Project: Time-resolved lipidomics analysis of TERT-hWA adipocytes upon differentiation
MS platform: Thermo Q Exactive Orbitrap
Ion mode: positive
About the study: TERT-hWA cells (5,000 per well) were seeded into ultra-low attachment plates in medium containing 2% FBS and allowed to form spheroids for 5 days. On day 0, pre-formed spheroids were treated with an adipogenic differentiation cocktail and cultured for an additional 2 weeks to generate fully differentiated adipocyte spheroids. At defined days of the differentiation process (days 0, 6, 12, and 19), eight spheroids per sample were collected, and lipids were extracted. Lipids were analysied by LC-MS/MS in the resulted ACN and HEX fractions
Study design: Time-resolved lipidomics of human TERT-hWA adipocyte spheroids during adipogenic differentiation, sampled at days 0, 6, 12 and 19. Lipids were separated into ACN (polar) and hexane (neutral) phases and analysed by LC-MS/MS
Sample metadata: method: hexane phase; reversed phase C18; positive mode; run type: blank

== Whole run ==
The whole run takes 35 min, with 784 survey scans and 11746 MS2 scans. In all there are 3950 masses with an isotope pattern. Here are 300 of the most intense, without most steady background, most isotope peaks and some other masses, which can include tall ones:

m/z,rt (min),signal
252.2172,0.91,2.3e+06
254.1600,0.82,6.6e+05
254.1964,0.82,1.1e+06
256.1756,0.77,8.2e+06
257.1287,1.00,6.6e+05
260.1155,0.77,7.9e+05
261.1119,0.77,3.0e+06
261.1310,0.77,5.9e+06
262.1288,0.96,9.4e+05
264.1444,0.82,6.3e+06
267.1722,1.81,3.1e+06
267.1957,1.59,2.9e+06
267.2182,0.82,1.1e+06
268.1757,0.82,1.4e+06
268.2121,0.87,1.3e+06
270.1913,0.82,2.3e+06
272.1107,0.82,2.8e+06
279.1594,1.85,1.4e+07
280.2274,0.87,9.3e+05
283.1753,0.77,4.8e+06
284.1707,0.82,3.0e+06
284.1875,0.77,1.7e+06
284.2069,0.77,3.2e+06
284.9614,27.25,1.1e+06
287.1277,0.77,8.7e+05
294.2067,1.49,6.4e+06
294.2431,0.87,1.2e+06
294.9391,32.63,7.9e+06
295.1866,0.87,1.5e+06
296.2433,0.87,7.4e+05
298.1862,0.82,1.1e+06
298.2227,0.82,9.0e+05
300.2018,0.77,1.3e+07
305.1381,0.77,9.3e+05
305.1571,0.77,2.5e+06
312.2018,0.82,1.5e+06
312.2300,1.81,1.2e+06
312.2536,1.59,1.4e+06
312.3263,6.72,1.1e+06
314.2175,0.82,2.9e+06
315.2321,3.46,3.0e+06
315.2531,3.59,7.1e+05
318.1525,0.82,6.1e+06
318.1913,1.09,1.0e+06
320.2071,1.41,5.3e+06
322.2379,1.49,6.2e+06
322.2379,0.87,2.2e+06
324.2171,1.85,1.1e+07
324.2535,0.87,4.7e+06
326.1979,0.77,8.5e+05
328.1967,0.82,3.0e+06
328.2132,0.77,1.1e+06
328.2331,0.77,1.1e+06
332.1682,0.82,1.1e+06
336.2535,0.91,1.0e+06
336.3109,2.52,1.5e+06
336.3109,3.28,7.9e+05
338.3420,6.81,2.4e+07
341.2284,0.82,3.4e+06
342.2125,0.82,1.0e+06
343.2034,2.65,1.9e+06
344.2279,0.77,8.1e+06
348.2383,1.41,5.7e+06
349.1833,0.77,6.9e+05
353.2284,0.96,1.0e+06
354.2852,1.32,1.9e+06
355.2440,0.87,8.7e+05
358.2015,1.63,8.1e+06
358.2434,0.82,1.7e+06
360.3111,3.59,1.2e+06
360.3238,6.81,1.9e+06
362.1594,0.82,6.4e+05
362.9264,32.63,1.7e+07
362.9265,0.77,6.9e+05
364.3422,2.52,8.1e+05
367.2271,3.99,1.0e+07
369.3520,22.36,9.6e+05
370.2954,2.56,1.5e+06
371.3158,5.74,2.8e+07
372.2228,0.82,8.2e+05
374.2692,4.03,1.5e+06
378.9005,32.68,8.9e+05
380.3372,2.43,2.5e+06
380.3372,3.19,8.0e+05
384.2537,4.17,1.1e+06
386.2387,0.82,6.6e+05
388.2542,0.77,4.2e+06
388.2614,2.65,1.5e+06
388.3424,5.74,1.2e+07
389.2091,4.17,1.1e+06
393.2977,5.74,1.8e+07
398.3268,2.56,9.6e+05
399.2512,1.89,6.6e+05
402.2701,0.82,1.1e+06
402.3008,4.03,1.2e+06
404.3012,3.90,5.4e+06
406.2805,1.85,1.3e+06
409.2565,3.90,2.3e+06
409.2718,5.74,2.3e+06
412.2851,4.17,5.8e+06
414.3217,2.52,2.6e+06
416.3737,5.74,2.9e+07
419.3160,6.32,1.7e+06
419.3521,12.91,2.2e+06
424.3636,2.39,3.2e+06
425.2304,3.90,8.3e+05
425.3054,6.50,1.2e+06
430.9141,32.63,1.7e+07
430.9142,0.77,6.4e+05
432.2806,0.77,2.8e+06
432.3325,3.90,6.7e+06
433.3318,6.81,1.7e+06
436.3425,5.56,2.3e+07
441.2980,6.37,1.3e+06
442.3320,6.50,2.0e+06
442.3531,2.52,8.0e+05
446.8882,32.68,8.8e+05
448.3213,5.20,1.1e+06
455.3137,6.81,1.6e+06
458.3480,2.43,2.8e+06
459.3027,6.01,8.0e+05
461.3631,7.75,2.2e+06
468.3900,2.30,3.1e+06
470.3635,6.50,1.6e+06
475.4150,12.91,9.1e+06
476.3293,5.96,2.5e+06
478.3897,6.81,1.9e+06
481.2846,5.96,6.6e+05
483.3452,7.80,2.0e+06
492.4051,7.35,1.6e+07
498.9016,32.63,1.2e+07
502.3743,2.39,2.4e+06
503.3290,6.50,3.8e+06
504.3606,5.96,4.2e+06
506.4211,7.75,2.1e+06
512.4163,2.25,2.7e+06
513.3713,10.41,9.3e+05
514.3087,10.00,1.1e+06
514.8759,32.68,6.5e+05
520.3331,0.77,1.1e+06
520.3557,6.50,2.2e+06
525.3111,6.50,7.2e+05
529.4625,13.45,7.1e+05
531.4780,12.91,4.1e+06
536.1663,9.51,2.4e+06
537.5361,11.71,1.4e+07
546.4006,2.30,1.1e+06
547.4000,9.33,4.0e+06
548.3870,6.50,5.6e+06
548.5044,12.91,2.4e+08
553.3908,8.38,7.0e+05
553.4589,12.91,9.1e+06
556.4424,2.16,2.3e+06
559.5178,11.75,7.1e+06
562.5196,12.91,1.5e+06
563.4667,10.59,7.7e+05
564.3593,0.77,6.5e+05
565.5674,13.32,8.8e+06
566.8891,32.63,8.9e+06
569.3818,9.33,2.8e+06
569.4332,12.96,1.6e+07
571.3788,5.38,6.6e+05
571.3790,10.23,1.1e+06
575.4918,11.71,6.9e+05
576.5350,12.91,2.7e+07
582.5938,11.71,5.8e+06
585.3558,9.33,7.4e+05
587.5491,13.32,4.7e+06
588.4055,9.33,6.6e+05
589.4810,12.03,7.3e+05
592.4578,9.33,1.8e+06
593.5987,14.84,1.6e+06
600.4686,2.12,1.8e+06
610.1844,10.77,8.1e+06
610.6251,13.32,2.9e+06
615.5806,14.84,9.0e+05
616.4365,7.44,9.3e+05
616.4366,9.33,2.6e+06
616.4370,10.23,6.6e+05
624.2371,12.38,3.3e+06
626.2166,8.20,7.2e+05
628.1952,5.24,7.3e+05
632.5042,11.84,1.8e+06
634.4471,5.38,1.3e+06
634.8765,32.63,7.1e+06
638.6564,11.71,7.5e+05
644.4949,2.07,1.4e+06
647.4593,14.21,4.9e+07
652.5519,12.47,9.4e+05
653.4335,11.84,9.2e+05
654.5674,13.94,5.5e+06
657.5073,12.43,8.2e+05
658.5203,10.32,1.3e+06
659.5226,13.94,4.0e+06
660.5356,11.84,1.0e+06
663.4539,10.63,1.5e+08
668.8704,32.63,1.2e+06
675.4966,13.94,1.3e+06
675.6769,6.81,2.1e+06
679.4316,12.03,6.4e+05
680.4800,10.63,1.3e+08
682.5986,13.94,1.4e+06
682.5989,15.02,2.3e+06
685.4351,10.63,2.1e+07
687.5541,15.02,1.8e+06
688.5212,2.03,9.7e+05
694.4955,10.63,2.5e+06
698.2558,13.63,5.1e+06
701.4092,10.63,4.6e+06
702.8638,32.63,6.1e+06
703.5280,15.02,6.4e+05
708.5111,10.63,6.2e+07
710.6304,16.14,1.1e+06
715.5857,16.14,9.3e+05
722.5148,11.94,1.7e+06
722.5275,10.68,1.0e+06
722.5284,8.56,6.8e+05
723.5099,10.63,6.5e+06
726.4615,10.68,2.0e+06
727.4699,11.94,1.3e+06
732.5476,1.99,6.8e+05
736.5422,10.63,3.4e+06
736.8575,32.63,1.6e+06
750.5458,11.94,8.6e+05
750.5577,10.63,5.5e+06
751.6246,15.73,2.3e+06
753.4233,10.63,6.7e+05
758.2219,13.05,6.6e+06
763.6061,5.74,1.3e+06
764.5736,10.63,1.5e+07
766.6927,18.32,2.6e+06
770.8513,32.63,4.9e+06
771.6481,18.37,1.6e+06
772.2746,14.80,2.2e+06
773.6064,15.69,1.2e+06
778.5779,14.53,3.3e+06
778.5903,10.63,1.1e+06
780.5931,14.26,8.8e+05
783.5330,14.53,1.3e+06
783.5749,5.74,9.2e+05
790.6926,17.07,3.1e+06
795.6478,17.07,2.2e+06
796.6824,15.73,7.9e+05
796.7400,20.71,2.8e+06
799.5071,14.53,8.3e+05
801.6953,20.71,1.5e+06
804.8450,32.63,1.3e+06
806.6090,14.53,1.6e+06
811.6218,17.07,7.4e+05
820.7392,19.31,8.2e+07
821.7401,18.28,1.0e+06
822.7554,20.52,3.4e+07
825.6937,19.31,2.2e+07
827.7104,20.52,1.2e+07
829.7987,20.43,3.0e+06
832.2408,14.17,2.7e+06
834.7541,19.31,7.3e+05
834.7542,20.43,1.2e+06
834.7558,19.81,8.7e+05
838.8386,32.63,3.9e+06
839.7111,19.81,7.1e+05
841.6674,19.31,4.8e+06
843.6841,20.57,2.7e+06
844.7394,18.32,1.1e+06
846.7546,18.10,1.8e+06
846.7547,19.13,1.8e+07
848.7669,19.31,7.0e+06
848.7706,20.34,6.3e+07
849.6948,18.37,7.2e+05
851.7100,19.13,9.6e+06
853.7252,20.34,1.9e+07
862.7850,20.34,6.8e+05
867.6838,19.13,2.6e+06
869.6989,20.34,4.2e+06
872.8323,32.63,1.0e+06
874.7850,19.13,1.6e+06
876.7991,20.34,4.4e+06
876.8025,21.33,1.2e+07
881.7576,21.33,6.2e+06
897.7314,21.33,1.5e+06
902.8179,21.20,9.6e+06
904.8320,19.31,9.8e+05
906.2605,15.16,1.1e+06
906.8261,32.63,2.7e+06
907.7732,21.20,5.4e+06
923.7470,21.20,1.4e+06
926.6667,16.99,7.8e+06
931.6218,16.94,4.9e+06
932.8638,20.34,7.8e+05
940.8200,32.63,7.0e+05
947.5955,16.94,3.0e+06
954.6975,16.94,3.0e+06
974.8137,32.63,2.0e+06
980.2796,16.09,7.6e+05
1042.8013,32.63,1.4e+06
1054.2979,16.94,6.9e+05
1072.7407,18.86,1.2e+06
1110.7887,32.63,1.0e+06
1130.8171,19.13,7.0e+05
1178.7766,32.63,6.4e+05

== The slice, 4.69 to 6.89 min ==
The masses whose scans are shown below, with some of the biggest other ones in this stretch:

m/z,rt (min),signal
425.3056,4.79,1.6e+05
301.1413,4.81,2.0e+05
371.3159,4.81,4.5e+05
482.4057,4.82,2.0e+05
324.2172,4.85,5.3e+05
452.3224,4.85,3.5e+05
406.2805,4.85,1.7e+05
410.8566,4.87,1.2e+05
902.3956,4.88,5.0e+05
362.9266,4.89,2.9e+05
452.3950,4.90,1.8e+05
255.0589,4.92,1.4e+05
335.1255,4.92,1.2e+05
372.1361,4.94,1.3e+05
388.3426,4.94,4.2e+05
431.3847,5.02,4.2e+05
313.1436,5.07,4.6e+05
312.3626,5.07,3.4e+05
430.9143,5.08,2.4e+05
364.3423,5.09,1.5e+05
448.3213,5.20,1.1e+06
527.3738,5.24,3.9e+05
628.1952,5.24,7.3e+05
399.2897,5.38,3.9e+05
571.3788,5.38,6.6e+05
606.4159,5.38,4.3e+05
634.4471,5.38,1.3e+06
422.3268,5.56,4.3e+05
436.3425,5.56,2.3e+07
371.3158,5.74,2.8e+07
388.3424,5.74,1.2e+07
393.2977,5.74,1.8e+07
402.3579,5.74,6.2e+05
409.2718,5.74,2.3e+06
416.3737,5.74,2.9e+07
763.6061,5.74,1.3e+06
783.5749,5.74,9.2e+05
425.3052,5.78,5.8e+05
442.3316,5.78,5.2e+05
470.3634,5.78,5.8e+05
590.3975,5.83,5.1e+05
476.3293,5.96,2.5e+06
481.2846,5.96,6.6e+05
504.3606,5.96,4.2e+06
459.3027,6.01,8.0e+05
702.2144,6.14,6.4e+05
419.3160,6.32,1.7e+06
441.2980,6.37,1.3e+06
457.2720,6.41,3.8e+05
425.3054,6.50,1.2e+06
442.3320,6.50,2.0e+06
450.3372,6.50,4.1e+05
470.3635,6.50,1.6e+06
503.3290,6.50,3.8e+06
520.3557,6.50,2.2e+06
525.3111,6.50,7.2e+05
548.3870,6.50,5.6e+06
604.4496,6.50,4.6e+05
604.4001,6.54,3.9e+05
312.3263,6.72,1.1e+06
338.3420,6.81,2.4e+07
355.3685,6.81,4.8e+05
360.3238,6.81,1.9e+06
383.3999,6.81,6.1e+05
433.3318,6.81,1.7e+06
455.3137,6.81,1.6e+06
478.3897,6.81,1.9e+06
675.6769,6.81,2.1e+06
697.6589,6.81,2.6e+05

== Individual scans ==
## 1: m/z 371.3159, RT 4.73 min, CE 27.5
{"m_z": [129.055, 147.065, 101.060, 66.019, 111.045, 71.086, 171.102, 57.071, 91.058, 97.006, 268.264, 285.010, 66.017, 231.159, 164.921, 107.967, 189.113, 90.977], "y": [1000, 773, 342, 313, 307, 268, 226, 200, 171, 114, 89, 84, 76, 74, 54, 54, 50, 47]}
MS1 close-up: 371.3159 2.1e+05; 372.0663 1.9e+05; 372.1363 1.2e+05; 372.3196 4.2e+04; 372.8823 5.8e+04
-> [M+H]+ of C22H42O4, probably Di(2-ethylhexyl) adipate, CCCCC(CC)COC(=O)CCCCC(=O)OCC(CC)CCCC. Class: Fatty Acyls.
Candidates for C22H42O4 [M+H]+, with the chance of each:
  Di(2-ethylhexyl) adipate, CCCCC(CC)COC(=O)CCCCC(=O)OCC(CC)CCCC, p=86%
  other, p=14%

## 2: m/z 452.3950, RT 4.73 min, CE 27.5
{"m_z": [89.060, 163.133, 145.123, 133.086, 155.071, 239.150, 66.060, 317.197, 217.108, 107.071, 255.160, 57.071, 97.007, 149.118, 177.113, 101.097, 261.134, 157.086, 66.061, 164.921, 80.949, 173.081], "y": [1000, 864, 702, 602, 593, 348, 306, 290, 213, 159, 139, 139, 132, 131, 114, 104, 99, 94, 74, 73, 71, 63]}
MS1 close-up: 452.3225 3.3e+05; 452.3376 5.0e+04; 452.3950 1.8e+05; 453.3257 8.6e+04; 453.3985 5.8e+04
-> Peaks explained: 239.150 C10H23O6+, 163.133 C8H19O3+, 155.071 C8H11O3+, 145.123 C8H17O2+. C24H54NO6+; most likely C24H50O6 as [M+NH4]+. No structure assigned. The spectrum may be mixed.
Candidates for C24H50O6 [M+NH4]+, with the chance of each:
  CCCCCCCCCCCCCCOCCOCCOCCOCCOCCO, p=19%
  CCCCCCCCCCOCCOCCOCCOCCOCCOCCCC, p=9%
  other, p=72%

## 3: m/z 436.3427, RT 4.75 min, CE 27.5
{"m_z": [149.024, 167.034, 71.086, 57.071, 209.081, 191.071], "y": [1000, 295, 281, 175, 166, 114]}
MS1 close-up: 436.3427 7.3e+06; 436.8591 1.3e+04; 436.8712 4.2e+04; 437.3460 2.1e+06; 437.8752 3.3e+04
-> Fragments: 167.034 C8H7O4+, 149.024 C8H5O3+, 71.086 C5H11+, 57.071 C4H9+. C26H46NO4+; most likely C26H42O4 as [M+NH4]+. No structure assigned. Class: Benzene and substituted derivatives.
Candidates for C26H42O4 [M+NH4]+, with the chance of each:
  Dinonyl phthalate, CCCCCCCCCOC(=O)c1ccccc1C(=O)OCCCCCCCCC, p=11%
  Octyl decyl phthalate, CCCCCCCCCCOC(=O)c1ccccc1C(=O)OCCCCCCCC, p=5%
  1-O-heptyl 2-O-undecyl benzene-1,2-dicarboxylate, CCCCCCCCCCCOC(=O)c1ccccc1C(=O)OCCCCCCC, p=4%
  bis(2-ethylheptyl) benzene-1,2-dicarboxylate, CCCCCC(CC)COC(=O)c1ccccc1C(=O)OCC(CC)CCCCC, p=3%
  other, p=77%

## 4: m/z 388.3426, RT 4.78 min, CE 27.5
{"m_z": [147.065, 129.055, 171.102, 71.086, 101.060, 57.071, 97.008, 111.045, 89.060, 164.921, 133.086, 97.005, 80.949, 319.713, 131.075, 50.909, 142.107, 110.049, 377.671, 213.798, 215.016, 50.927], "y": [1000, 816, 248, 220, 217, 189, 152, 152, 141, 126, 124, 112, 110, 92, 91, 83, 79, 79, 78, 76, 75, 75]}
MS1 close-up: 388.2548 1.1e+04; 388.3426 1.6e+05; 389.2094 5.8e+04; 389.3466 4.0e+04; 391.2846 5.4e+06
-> [M+NH4]+ of C22H42O4, probably Di(2-ethylhexyl) adipate, CCCCC(CC)COC(=O)CCCCC(=O)OCC(CC)CCCC. Class: Fatty Acyls.
Candidates for C22H42O4 [M+NH4]+, with the chance of each:
  Di(2-ethylhexyl) adipate, CCCCC(CC)COC(=O)CCCCC(=O)OCC(CC)CCCC, p=88%
  other, p=12%

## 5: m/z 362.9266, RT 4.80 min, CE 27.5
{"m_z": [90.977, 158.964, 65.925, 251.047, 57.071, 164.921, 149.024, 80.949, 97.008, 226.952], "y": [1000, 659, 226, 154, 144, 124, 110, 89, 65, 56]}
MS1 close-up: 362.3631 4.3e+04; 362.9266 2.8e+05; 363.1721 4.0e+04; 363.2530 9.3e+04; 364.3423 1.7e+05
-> Likely salt cluster ion.

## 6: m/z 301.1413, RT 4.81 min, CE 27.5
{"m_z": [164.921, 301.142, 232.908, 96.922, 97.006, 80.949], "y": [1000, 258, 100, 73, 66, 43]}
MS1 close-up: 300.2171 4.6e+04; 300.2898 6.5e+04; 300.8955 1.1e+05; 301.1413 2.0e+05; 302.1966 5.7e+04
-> Composition C16H22NaO4+; not identified further. This ion alone may not settle the call. Some main peaks are unassigned, so the spectrum may be mixed.

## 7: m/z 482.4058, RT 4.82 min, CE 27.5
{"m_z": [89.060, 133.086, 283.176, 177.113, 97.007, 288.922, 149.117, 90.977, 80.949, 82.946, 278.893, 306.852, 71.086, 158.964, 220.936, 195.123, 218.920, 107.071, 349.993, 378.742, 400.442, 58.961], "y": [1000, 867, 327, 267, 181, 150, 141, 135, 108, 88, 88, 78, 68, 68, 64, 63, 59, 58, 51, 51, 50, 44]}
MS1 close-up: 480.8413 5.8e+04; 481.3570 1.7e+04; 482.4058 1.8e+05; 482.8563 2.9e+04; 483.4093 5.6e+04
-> C25H56NO7+; most likely C25H52O7 as [M+NH4]+. No structure assigned. Class: Organooxygen compounds.
Candidates for C25H52O7 [M+NH4]+, with the chance of each:
  CCCCCCCCCCCCCOCCOCCOCCOCCOCCOCCO, p=27%
  CCCCCCCCCCCC(C)OCCOCCOCCOCCOCCOCCO (in silico), p=8%
  other, p=65%

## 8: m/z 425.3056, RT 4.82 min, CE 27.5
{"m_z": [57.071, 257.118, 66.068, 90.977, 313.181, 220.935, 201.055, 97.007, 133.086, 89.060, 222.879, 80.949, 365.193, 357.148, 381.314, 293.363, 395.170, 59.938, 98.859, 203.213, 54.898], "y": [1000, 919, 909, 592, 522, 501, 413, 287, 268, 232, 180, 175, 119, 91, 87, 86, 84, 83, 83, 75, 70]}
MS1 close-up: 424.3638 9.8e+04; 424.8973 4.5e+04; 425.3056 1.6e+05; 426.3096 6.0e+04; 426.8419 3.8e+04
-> Peaks explained: 313.181 C20H25O3+, 257.118 C16H17O3+, 57.071 C4H9+. C28H41O3+; most likely C28H40O3 as [M+H]+. No structure assigned.

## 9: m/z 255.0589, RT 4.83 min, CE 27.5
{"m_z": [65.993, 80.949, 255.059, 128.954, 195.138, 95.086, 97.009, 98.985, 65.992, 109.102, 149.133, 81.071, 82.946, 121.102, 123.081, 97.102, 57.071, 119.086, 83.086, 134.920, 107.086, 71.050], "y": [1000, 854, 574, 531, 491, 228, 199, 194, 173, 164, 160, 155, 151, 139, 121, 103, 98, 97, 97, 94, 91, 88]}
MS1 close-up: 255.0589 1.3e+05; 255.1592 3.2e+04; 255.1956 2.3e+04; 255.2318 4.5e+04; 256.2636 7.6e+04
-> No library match. No formula scored well.

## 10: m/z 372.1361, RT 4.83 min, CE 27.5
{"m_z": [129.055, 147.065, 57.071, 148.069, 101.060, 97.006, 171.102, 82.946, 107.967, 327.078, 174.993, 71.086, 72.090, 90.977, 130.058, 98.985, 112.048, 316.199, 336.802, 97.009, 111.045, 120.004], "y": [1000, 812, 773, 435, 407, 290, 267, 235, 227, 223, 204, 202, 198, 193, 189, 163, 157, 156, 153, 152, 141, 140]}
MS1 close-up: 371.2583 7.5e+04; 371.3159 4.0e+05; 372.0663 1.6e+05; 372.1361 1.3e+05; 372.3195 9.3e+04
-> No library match. No formula scored well. By mass alone: 171.102 C9H15O3+, 147.065 C6H11O4+, 129.055 C6H9O3+, 111.045 C6H7O2+, 101.060 C5H9O2+. The spectrum may be mixed.

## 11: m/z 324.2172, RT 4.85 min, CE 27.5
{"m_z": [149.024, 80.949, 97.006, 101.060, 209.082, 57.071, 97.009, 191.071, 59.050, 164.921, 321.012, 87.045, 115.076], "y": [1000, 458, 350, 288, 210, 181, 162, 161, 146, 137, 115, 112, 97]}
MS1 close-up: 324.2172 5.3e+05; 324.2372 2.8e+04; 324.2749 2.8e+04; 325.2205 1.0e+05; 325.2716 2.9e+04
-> Fragment formulas: 209.082 C11H13O4+, 149.024 C8H5O3+, 101.060 C5H9O2+. Best ion formula, uncertain: C18H30NO4+. Class: Benzene and substituted derivatives.
Candidates for C18H26O4 [M+NH4]+, with the chance of each:
  4-O-heptyl 1-O-propyl benzene-1,4-dicarboxylate, CCCCCCCOC(=O)c1ccc(C(=O)OCCC)cc1, p=7%
  CCCOC(=O)c1ccccc1C(=O)OC(C(C)C)C(C)C, p=4%
  other, p=89%

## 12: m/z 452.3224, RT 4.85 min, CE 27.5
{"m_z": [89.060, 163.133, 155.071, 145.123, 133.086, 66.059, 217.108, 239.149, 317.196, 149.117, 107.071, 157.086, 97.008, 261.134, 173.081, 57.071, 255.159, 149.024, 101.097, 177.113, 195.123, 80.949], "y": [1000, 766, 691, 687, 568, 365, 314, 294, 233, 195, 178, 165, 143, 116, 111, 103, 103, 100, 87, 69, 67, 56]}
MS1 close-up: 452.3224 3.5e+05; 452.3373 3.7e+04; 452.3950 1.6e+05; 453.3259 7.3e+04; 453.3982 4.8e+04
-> Fragment formulas: 163.133 C8H19O3+, 155.071 C8H11O3+, 145.123 C8H17O2+, 89.060 C4H9O2+. [M+NH4]+ of C22H42O8, probably Bis[2-(2-butoxyethoxy)ethyl] hexandioate, CCCCOCCOCCOC(=O)CCCCC(=O)OCCOCCOCCCC.
Candidates for C22H42O8 [M+NH4]+, with the chance of each:
  Bis[2-(2-butoxyethoxy)ethyl] hexandioate, CCCCOCCOCCOC(=O)CCCCC(=O)OCCOCCOCCCC, p=71%
  other, p=29%

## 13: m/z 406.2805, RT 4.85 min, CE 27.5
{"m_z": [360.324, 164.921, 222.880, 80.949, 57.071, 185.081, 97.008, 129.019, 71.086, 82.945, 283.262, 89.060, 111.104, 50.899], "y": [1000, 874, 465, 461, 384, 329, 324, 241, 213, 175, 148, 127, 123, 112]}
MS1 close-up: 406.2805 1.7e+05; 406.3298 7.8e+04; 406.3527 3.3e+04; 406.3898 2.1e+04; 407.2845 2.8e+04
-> Best ion formula, uncertain: C20H40NO7+. The call may need more than this one scan. Some main peaks are unassigned, so the spectrum may be mixed.

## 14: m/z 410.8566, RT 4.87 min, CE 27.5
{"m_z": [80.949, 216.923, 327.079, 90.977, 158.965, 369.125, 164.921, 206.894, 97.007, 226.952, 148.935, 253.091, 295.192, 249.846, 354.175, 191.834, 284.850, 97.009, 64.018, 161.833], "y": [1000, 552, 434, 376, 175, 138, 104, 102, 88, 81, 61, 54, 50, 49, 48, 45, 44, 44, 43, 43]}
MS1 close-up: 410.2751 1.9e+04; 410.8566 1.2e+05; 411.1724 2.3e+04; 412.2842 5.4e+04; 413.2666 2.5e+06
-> Likely salt cluster ion: C4H4O8Cl2Na7+.

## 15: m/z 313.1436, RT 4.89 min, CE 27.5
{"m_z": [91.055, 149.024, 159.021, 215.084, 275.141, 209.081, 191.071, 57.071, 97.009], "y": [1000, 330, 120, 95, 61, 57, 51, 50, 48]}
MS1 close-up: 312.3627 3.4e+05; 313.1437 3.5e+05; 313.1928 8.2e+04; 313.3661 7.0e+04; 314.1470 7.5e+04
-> Likely Benzyl butyl phthalate, CCCCOC(=O)c1ccccc1C(=O)OCc1ccccc1 or a close isomer (C19H20O4, [M+H]+). Class: Benzene and substituted derivatives.

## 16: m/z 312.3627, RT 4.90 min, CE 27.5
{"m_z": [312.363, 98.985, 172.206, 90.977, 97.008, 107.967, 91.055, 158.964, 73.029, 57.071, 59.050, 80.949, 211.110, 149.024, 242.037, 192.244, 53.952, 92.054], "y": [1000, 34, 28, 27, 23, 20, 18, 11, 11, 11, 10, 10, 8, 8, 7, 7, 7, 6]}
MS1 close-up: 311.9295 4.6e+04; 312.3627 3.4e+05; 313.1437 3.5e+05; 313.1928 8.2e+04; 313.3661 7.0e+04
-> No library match. No formula scored well. By mass alone: 172.206 C11H26N+, 91.055 C7H7+. Possible markers: 91.055 (benzyl or tropylium).

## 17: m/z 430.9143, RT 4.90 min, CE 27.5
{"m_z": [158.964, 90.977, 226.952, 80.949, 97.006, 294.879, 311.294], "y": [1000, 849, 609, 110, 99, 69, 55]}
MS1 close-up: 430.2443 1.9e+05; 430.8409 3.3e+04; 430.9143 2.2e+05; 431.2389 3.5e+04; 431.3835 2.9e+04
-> Likely salt cluster ion.

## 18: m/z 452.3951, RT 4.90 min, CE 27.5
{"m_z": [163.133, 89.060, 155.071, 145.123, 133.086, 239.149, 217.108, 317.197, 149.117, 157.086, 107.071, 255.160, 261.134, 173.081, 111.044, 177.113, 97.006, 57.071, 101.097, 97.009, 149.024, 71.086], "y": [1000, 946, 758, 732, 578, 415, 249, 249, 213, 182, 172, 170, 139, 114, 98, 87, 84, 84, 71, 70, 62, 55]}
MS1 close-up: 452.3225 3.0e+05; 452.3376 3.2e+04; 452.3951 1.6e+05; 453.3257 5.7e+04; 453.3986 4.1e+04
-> C24H54NO6+; most likely C24H50O6 as [M+NH4]+. No structure assigned. The spectrum may be mixed.
Candidates for C24H50O6 [M+NH4]+, with the chance of each:
  CCCCCCCCCCCCCCOCCOCCOCCOCCOCCO, p=19%
  CCCCCCCCCCOCCOCCOCCOCCOCCOCCCC, p=9%
  other, p=72%

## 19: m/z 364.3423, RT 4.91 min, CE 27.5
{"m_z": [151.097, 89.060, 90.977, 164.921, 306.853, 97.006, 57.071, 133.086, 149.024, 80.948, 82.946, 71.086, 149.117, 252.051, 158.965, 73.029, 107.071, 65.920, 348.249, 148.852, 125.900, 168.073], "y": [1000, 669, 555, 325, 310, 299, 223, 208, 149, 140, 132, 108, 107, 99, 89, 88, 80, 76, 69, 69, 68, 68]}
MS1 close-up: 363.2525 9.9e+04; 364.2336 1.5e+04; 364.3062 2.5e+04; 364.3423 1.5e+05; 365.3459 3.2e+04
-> Peaks explained: 151.097 C6H15O4+, 149.117 C7H17O3+, 107.071 C4H11O3+, 73.029 C3H5O2+, 71.086 C5H11+, 57.071 C4H9+. [M+NH4]+ of C20H42O4; a weak lead is 2-[2-(2-tetradecoxyethoxy)ethoxy]ethanol, CCCCCCCCCCCCCCOCCOCCOCCO or something close to it.

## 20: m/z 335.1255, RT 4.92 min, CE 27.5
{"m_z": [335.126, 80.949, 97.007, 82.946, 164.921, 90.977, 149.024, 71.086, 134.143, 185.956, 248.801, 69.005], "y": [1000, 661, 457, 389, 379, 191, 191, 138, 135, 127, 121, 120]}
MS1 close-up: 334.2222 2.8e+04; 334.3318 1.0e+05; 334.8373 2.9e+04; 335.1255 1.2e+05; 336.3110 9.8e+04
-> Composition C19H20NaO4+; not identified further. This ion alone may not settle the call. Some main peaks are unassigned, so the spectrum may be mixed.

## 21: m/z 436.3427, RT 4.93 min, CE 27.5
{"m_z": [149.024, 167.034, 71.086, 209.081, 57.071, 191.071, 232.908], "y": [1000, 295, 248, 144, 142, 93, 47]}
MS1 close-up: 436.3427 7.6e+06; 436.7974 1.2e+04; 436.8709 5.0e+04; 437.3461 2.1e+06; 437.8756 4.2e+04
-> [M+NH4]+ of C26H42O4; a weak lead is Diisononyl phthalate, CC(C)CCCCCCOC(=O)c1ccccc1C(=O)OCCCCCCC(C)C or something close to it. Class: Benzene and substituted derivatives.
Candidates for C26H42O4 [M+NH4]+, with the chance of each:
  Diisononyl phthalate, CC(C)CCCCCCOC(=O)c1ccccc1C(=O)OCCCCCCC(C)C, p=27%
  3-O-pentadecyl 1-O-propyl benzene-1,3-dicarboxylate, CCCCCCCCCCCCCCCOC(=O)c1cccc(C(=O)OCCC)c1, p=3%
  Dinonyl phthalate, CCCCCCCCCOC(=O)c1ccccc1C(=O)OCCCCCCCCC, p=3%
  Octyl decyl phthalate, CCCCCCCCCCOC(=O)c1ccccc1C(=O)OCCCCCCCC, p=3%
  other, p=64%

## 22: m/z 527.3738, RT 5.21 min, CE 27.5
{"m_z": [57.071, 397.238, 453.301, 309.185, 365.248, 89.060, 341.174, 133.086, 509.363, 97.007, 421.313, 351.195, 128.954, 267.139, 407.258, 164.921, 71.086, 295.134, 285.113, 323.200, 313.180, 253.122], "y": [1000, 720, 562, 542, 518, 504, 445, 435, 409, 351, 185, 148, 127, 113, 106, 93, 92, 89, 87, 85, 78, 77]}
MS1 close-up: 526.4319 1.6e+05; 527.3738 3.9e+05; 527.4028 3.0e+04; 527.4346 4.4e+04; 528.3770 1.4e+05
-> Assigned product ions: 453.301 C29H41O4+, 397.238 C25H33O4+, 57.071 C4H9+. C33H51O5+; most likely C33H50O5 as [M+H]+. No structure assigned. Class: Benzene and substituted derivatives.

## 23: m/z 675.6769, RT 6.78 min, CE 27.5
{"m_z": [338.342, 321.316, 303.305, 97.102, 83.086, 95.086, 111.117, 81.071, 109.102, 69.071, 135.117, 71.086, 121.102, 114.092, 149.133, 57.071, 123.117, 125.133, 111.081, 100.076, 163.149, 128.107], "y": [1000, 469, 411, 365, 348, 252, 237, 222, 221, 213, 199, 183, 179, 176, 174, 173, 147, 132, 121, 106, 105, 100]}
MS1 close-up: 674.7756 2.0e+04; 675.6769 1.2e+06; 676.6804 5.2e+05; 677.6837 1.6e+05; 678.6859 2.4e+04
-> Composition C44H87N2O2+; not identified further. Class: Fatty Acyls.

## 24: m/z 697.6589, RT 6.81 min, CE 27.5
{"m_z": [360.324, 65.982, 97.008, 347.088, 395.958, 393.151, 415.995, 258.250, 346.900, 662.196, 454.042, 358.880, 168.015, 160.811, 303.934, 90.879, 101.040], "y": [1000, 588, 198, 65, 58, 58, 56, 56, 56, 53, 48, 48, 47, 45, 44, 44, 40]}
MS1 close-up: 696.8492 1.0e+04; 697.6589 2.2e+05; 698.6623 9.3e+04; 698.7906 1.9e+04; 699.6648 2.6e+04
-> Composition C44H86N2NaO2+; not identified further. This ion alone may not settle the call.

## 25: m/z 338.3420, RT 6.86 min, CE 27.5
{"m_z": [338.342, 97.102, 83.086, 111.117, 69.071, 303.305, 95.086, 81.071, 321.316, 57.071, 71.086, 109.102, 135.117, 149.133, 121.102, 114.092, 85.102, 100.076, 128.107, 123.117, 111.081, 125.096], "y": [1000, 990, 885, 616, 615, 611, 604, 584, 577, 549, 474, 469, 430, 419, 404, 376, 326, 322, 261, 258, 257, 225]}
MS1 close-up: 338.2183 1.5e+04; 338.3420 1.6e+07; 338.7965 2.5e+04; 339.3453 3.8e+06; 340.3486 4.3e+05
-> Composition C22H44NO+; not identified further.

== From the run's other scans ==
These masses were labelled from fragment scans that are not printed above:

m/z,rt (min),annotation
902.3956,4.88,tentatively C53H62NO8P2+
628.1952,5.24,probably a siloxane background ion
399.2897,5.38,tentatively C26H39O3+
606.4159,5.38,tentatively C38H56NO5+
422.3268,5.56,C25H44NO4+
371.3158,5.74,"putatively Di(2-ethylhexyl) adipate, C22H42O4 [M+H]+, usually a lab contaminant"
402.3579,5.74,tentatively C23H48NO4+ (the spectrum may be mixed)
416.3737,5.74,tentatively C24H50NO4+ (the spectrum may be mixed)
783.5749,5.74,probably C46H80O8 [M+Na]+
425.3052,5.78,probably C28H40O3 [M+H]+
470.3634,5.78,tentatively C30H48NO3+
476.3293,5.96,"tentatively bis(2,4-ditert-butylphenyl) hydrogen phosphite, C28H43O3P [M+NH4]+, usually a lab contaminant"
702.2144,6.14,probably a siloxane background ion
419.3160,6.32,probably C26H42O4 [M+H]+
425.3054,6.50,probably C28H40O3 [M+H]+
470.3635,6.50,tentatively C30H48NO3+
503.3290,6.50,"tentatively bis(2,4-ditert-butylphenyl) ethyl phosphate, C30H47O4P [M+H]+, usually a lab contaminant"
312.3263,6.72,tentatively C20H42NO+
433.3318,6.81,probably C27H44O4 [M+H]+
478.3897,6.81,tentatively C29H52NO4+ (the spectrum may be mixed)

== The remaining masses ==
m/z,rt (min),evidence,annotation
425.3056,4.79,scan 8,probably C28H40O3 [M+H]+
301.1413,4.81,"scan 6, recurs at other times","probably C16H22NaO4+ (the spectrum may be mixed) (perhaps background, or a peak's tail)"
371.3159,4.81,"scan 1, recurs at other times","likely Di(2-ethylhexyl) adipate, C22H42O4 [M+H]+, usually a lab contaminant (perhaps background, or a peak's tail)"
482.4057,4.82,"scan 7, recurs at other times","probably C25H52O7 [M+NH4]+ (perhaps background, or a peak's tail)"
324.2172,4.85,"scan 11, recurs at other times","tentatively C18H30NO4+ (perhaps background, or a peak's tail)"
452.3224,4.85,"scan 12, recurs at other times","likely Bis[2-(2-butoxyethoxy)ethyl] hexandioate, C22H42O8 [M+NH4]+, usually a lab contaminant (perhaps background, or a peak's tail)"
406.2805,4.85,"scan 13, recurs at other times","tentatively C20H40NO7+ (the spectrum may be mixed) (perhaps background, or a peak's tail)"
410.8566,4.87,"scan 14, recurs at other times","probably a salt cluster ion (perhaps background, or a peak's tail)"
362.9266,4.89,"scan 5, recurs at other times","probably a salt cluster ion (perhaps background, or a peak's tail)"
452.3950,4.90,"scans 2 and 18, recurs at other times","probably C24H50O6 [M+NH4]+ (the spectrum may be mixed) (perhaps background, or a peak's tail)"
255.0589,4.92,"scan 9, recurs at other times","not assigned (perhaps background, or a peak's tail)"
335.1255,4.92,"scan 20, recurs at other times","probably C19H20NaO4+ (the spectrum may be mixed) (perhaps background, or a peak's tail)"
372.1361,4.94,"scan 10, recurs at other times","not assigned (perhaps background, or a peak's tail)"
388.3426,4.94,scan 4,"likely Di(2-ethylhexyl) adipate, C22H42O4 [M+NH4]+, usually a lab contaminant"
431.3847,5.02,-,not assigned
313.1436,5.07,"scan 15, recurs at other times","likely Benzyl butyl phthalate or an isomer, C19H20O4 [M+H]+, usually a lab contaminant (perhaps background, or a peak's tail)"
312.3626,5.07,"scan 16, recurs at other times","not assigned (perhaps background, or a peak's tail)"
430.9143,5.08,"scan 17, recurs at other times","probably a salt cluster ion (perhaps background, or a peak's tail)"
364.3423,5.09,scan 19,"tentatively 2-[2-(2-tetradecoxyethoxy)ethoxy]ethanol or an isomer, C20H42O4 [M+NH4]+, usually a lab contaminant"
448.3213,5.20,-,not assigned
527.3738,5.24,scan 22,probably C33H50O5 [M+H]+
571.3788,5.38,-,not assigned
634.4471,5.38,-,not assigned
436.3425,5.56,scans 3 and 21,"tentatively Diisononyl phthalate or an isomer, C26H42O4 [M+NH4]+, usually a lab contaminant"
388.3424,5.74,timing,"probably [M+NH4]+ of the molecule that gives 371.3158 (putatively Di(2-ethylhexyl) adipate), usually a lab contaminant"
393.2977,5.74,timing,"probably [M+Na]+ of the molecule that gives 371.3158 (putatively Di(2-ethylhexyl) adipate), usually a lab contaminant"
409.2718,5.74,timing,"probably [M+K]+ of the molecule that gives 371.3158 (putatively Di(2-ethylhexyl) adipate), usually a lab contaminant"
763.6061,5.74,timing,"probably [2M+Na]+ of the molecule that gives 371.3158 (putatively Di(2-ethylhexyl) adipate), usually a lab contaminant"
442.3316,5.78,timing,probably [M+NH4]+ of the molecule that gives 425.3052 (C28H40O3)
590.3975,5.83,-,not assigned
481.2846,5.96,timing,"probably [M+Na]+ of the molecule that gives 476.3293 (C28H43O3P), usually a lab contaminant"
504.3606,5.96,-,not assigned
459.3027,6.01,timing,"probably [M+H]+ of the molecule that gives 476.3293 (C28H43O3P), usually a lab contaminant"
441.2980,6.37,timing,probably [M+Na]+ of the molecule that gives 419.3160 (C26H42O4)
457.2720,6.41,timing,probably [M+K]+ of the molecule that gives 419.3160 (C26H42O4)
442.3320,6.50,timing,probably [M+NH4]+ of the molecule that gives 425.3054 (C28H40O3)
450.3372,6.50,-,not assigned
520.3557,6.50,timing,"probably [M+NH4]+ of the molecule that gives 503.3290 (tentatively bis(2,4-ditert-butylphenyl) ethyl phosphate), usually a lab contaminant"
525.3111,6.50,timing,"probably [M+Na]+ of the molecule that gives 503.3290 (tentatively bis(2,4-ditert-butylphenyl) ethyl phosphate), usually a lab contaminant"
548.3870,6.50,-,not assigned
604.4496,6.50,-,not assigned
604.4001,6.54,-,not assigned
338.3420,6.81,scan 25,"C22H44NO+, which with 360.3238, 355.3685, 675.6769 and 697.6589 fits [M+H]+ of C22H43NO"
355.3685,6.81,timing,probably [M+NH4]+ of the molecule that gives 338.3420 (C22H43NO)
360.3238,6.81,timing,probably [M+Na]+ of the molecule that gives 338.3420 (C22H43NO)
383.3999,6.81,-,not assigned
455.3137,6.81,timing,probably [M+Na]+ of the molecule that gives 433.3318 (C27H44O4)
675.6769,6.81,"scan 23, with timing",probably [2M+H]+ of the molecule that gives 338.3420 (C22H43NO)
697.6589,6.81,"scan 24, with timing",probably [2M+Na]+ of the molecule that gives 338.3420 (C22H43NO)

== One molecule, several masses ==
- At 5.74 min, 5 masses probably come from one molecule, putatively Di(2-ethylhexyl) adipate (C22H42O4), usually a lab contaminant: 371.3158 [M+H]+, 393.2977 [M+Na]+, 388.3424 [M+NH4]+, 409.2718 [M+K]+ and 763.6061 [2M+Na]+.
- At 5.78 min, 2 masses probably come from one molecule, C28H40O3: 425.3052 [M+H]+ and 442.3316 [M+NH4]+.
- At 5.96 min, 3 masses probably come from one molecule, tentatively bis(2,4-ditert-butylphenyl) hydrogen phosphite (C28H43O3P), usually a lab contaminant: 476.3293 [M+NH4]+, 459.3027 [M+H]+ and 481.2846 [M+Na]+.
- At 6.32 min, 3 masses probably come from one molecule, C26H42O4: 419.3160 [M+H]+, 441.2980 [M+Na]+ and 457.2720 [M+K]+.
- At 6.50 min, 3 masses probably come from one molecule, tentatively bis(2,4-ditert-butylphenyl) ethyl phosphate (C30H47O4P), usually a lab contaminant: 503.3290 [M+H]+, 525.3111 [M+Na]+ and 520.3557 [M+NH4]+.
- At 6.50 min, 2 masses probably come from one molecule, C28H40O3: 425.3054 [M+H]+ and 442.3320 [M+NH4]+.
- At 6.81 min, 2 masses probably come from one molecule, C27H44O4: 433.3318 [M+H]+ and 455.3137 [M+Na]+.
- At 6.81 min, 5 masses probably come from one molecule, C22H43NO: 338.3420 [M+H]+, 360.3238 [M+Na]+, 355.3685 [M+NH4]+, 675.6769 [2M+H]+ and 697.6589 [2M+Na]+.